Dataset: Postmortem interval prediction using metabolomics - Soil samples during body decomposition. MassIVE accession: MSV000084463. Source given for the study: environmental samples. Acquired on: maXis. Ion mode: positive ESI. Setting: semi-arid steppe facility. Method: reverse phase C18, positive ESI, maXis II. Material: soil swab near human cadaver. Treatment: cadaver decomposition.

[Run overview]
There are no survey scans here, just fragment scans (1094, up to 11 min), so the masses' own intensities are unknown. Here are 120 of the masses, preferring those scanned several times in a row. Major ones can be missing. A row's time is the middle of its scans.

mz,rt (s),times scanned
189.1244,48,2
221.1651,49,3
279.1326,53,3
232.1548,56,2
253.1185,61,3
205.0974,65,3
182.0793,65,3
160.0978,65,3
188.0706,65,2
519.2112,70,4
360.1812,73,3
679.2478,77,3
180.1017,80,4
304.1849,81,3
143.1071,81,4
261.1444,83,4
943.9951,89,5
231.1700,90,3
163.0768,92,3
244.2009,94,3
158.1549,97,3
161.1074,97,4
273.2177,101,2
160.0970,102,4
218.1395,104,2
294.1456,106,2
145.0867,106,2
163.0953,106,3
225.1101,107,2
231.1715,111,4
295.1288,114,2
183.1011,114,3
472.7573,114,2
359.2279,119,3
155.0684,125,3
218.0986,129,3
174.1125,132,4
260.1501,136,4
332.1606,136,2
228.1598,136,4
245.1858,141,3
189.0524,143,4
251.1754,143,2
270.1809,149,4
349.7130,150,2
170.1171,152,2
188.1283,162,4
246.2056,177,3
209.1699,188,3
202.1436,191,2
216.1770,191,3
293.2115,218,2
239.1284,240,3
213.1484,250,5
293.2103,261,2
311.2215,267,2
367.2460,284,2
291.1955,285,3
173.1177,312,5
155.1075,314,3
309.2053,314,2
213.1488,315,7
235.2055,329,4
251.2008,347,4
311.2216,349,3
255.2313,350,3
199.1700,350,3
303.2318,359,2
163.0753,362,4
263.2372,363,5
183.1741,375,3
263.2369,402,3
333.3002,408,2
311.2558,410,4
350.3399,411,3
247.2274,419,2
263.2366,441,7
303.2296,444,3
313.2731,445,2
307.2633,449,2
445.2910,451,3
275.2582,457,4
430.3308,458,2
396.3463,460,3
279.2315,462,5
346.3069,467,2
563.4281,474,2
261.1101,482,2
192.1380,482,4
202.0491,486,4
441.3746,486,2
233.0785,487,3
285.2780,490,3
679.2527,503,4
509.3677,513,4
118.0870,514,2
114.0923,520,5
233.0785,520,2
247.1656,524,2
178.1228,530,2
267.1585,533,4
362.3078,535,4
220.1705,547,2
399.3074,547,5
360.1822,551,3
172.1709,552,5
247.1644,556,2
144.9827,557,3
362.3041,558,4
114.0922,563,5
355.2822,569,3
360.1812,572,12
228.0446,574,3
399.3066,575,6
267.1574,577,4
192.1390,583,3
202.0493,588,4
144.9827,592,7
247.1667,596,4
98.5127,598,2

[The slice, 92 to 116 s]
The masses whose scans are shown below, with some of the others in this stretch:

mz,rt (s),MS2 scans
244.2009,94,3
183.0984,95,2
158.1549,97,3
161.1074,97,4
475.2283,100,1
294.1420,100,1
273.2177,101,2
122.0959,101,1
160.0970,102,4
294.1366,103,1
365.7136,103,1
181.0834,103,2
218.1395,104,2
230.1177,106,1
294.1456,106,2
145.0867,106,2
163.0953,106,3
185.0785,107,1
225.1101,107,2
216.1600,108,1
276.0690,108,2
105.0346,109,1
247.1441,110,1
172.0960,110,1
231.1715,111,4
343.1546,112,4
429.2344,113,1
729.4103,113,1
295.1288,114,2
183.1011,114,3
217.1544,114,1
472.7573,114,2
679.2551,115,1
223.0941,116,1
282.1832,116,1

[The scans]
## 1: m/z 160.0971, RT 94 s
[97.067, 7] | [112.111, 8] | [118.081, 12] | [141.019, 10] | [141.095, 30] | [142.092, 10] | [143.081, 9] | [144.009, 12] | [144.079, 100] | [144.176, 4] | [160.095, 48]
Fragments with one fitting formula: 112.111 C7H14N+. Candidate ion formulas, none certain: C7H14NO3+ 0.20. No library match.

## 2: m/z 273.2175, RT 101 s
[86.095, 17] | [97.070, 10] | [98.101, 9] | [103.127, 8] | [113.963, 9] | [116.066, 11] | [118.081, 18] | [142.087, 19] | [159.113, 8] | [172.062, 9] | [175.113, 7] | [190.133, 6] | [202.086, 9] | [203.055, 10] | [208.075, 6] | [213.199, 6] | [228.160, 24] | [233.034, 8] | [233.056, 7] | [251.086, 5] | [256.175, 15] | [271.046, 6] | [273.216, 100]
Precursor loses C2H7N to 228.160, C2H4O2 to 213.199. Fragments with one fitting formula: 86.095 C5H12N+. Formula: undetermined. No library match.

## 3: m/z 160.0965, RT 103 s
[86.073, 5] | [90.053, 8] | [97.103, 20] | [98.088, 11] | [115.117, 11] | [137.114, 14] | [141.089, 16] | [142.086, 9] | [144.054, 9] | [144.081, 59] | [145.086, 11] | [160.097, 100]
Precursor loses H2O to 142.086. Fragments with one fitting formula: 90.053 C3H8NO2+. Formula: undetermined. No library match.

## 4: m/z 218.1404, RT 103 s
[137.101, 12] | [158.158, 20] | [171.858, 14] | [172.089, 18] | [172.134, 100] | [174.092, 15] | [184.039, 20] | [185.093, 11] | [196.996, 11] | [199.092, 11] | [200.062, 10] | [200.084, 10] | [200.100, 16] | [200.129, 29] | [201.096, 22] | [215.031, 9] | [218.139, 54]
Ion formula probably C10H20NO4+. This scan alone may not settle the call.

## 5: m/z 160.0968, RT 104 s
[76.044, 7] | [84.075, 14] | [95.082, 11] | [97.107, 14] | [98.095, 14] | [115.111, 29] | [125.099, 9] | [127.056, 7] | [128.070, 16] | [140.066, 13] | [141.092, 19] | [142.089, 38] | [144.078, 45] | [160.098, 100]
Ion formula probably C7H14NO3+.

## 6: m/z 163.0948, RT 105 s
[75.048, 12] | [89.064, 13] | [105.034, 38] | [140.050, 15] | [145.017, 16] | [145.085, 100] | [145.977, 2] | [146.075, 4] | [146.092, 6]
Ion formula probably C7H15O4+. Confidence 0.53.
Possible structures for C7H14O4 [M+H]+ (probability):
  1-butyrylglycerol, CCCC(=O)OCC(O)CO 0.15
  2,3-dihydroxypropyl 2-methylpropanoate, CC(C)C(=O)OCC(O)CO 0.04
  4-(hydroxymethyl)-6-methyloxane-2,5-diol, CC1OC(O)CC(CO)C1O 0.04
  other 0.77
Annotated peaks:
  m/z 145.085 C7H13O3+ (H2O lost)

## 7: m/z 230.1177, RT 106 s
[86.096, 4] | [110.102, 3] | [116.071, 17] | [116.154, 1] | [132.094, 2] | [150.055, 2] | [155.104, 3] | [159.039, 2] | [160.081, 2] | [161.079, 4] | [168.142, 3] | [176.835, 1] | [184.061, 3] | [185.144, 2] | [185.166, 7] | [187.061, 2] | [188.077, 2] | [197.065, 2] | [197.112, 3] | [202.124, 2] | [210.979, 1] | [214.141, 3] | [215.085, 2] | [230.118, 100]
Fragments with one fitting formula: 116.071 C5H10NO2+. Formula: undetermined. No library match.

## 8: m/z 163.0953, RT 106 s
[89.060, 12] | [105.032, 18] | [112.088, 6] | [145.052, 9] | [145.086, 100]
Likely 1-butyrylglycerol, CCCC(=O)OCC(O)CO (C7H14O4, [M+H]+). Confidence 0.72.
Possible structures for C7H14O4 [M+H]+ (probability):
  1-butyrylglycerol, CCCC(=O)OCC(O)CO 0.72
  other 0.28
Annotated peaks:
  m/z 145.086 C7H13O3+ (H2O lost)
  m/z 89.060 C4H9O2+ from *OC(=O)CCC

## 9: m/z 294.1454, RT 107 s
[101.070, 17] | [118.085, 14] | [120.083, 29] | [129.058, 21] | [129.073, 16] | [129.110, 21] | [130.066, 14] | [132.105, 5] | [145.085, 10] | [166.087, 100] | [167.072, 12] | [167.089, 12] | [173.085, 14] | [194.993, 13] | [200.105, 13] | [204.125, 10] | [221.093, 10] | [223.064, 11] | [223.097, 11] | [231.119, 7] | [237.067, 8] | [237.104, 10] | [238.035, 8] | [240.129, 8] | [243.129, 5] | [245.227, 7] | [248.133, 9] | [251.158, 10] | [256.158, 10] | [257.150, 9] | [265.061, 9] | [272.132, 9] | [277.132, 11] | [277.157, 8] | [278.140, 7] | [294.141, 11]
Fragments with one fitting formula: 118.085 C5H12NO2+, 101.070 C4H9N2O+. Formula: undetermined. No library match.

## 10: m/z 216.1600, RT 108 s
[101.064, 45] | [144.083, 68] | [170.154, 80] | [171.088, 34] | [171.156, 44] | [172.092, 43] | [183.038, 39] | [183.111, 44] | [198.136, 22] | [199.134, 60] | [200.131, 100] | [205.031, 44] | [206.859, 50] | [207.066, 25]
Precursor loses NH3 to 199.134, CH2O2 to 170.154. Formula: undetermined. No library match.

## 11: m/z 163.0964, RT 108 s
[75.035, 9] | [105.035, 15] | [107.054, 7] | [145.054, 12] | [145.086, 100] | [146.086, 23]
Likely formula C7H14O4 ([M+H]+, ion C7H15O4+). Confidence 0.78.
Possible structures for C7H14O4 [M+H]+ (probability):
  1-butyrylglycerol, CCCC(=O)OCC(O)CO 0.46
  other 0.54
Annotated peaks:
  m/z 145.086 C7H13O3+ (H2O lost)

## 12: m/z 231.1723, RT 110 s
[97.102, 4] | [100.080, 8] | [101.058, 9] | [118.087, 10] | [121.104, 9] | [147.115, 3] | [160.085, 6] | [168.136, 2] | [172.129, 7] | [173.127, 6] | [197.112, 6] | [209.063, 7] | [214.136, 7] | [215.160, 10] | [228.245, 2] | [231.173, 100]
Fragments with one fitting formula: 118.087 C5H12NO2+, 97.102 C7H13+. Formula: undetermined. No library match.

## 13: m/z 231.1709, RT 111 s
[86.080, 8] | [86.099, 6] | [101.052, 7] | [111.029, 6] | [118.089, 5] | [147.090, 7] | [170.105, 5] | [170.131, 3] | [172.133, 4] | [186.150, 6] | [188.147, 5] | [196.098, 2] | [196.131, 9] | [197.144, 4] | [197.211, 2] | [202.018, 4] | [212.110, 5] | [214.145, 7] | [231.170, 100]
Precursor loses NH3 to 214.145, CH3NO to 186.150. Formula: undetermined. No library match.

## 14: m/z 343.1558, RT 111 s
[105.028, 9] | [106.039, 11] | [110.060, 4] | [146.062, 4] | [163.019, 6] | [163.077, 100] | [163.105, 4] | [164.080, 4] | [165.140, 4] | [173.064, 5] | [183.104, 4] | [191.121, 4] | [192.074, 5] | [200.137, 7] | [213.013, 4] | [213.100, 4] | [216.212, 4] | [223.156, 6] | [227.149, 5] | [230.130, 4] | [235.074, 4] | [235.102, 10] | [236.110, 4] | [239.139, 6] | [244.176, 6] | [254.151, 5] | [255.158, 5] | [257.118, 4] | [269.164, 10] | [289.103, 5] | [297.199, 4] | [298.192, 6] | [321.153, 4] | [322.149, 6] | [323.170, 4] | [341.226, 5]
Tentatively Di(propylene glycol) dibenzoate, CC(COCC(C)OC(=O)c1ccccc1)OC(=O)c1ccccc1 or a related isomer (C20H22O5, [M+H]+). This scan alone may not settle the call. Confidence 0.69.
Possible structures for C20H22O5 [M+H]+ (probability):
  Di(propylene glycol) dibenzoate, CC(COCC(C)OC(=O)c1ccccc1)OC(=O)c1ccccc1 0.43
  2-(2-benzoyloxypropoxy)propyl benzoate, CC(COC(=O)c1ccccc1)OCC(C)OC(=O)c1ccccc1 0.05
  3-(3-benzoyloxypropoxy)propyl benzoate, O=C(OCCCOCCCOC(=O)c1ccccc1)c1ccccc1 0.04
  other 0.48
Annotated peaks:
  m/z 257.118 C16H17O3+ (C4H6O2 lost)
  m/z 163.077 C10H11O2+ (C10H12O3 lost)

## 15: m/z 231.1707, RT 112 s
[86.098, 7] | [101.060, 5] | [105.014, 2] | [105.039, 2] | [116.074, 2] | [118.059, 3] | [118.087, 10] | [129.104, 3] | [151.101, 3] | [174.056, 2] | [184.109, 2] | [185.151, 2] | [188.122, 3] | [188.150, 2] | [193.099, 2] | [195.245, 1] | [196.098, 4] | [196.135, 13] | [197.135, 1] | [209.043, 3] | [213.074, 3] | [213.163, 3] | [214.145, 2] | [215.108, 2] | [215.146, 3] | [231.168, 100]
Ion formula probably C11H23N2O3+. Confidence 0.54.
Annotated peaks:
  m/z 231.168 C11H23N2O3+ precursor
  m/z 214.145 C11H20NO3+ (NH3 lost)
  m/z 196.135 C11H18NO2+ (H2O + NH3 lost)
  m/z 129.104 C6H13N2O+ (C5H10O2 lost)
  m/z 118.087 C5H12NO2+ (C6H11NO lost)
  m/z 101.060 C5H9O2+ (C6H14N2O lost)
  m/z 86.098 C5H12N+ (C6H11NO3 lost)

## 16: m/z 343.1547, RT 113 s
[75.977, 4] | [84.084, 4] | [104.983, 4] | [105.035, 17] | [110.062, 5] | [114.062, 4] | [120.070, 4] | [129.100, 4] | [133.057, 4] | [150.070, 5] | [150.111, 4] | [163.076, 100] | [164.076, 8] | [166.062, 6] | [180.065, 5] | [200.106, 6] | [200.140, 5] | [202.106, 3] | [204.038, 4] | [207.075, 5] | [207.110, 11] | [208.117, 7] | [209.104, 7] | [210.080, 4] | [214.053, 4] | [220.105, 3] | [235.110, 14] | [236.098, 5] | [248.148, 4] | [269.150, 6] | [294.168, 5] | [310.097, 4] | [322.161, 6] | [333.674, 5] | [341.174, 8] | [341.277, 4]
[M+H]+ of C20H22O5; best candidate, uncertain: Di(propylene glycol) dibenzoate, CC(COCC(C)OC(=O)c1ccccc1)OC(=O)c1ccccc1. Confidence 0.52.
Possible structures for C20H22O5 [M+H]+ (probability):
  Di(propylene glycol) dibenzoate, CC(COCC(C)OC(=O)c1ccccc1)OC(=O)c1ccccc1 0.52
  2-(2-benzoyloxypropoxy)propyl benzoate, CC(COC(=O)c1ccccc1)OCC(C)OC(=O)c1ccccc1 0.06
  3-(3-benzoyloxypropoxy)propyl benzoate, O=C(OCCCOCCCOC(=O)c1ccccc1)c1ccccc1 0.05
  other 0.37
Annotated peaks:
  m/z 235.110 C17H15O+ (C3H8O4 lost)
  m/z 163.076 C10H11O2+ (C10H12O3 lost)
  m/z 105.035 C7H5O+
  m/z 104.983 C2HO5+

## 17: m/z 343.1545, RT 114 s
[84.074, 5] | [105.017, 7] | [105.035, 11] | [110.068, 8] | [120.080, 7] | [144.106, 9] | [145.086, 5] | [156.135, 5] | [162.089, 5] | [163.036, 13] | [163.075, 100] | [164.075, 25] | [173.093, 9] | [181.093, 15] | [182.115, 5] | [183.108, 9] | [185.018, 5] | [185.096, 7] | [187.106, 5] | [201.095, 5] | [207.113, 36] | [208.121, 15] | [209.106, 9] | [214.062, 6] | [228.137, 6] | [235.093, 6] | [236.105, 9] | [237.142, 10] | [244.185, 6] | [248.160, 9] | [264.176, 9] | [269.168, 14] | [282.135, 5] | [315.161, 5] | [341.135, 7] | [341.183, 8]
Tentatively Di(propylene glycol) dibenzoate, CC(COCC(C)OC(=O)c1ccccc1)OC(=O)c1ccccc1 or a related isomer (C20H22O5, [M+H]+). Some main peaks are unassigned, so the spectrum may be mixed.

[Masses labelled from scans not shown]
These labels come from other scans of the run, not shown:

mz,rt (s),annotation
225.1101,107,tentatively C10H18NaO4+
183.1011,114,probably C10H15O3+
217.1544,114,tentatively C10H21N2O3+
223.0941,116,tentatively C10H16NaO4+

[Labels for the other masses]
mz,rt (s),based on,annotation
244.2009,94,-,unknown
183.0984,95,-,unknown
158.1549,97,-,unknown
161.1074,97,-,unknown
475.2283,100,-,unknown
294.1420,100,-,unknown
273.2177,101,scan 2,unknown
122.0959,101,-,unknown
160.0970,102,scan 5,tentatively C7H14NO3+
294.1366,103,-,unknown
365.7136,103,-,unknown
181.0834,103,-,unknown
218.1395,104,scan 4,tentatively C10H20NO4+
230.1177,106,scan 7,unknown
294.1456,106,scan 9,unknown
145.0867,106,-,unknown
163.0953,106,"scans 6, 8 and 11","likely 1-butyrylglycerol, C7H14O4 [M+H]+"
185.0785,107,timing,probably [M+Na]+ of the molecule that gives 163.0953 (likely 1-butyrylglycerol)
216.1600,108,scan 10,unknown
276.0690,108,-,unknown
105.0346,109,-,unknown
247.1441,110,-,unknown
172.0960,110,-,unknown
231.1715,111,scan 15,tentatively C11H23N2O3+
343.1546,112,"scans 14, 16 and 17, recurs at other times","tentatively Di(propylene glycol) dibenzoate or an isomer, C20H22O5 [M+H]+, usually a lab contaminant (perhaps background, or a peak's tail)"
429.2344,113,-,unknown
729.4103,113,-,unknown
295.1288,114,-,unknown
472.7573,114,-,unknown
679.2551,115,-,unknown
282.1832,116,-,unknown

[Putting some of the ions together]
- At 106 s, 2 masses probably come from one molecule, likely 1-butyrylglycerol (C7H14O4): 163.0953 [M+H]+ and 185.0785 [M+Na]+.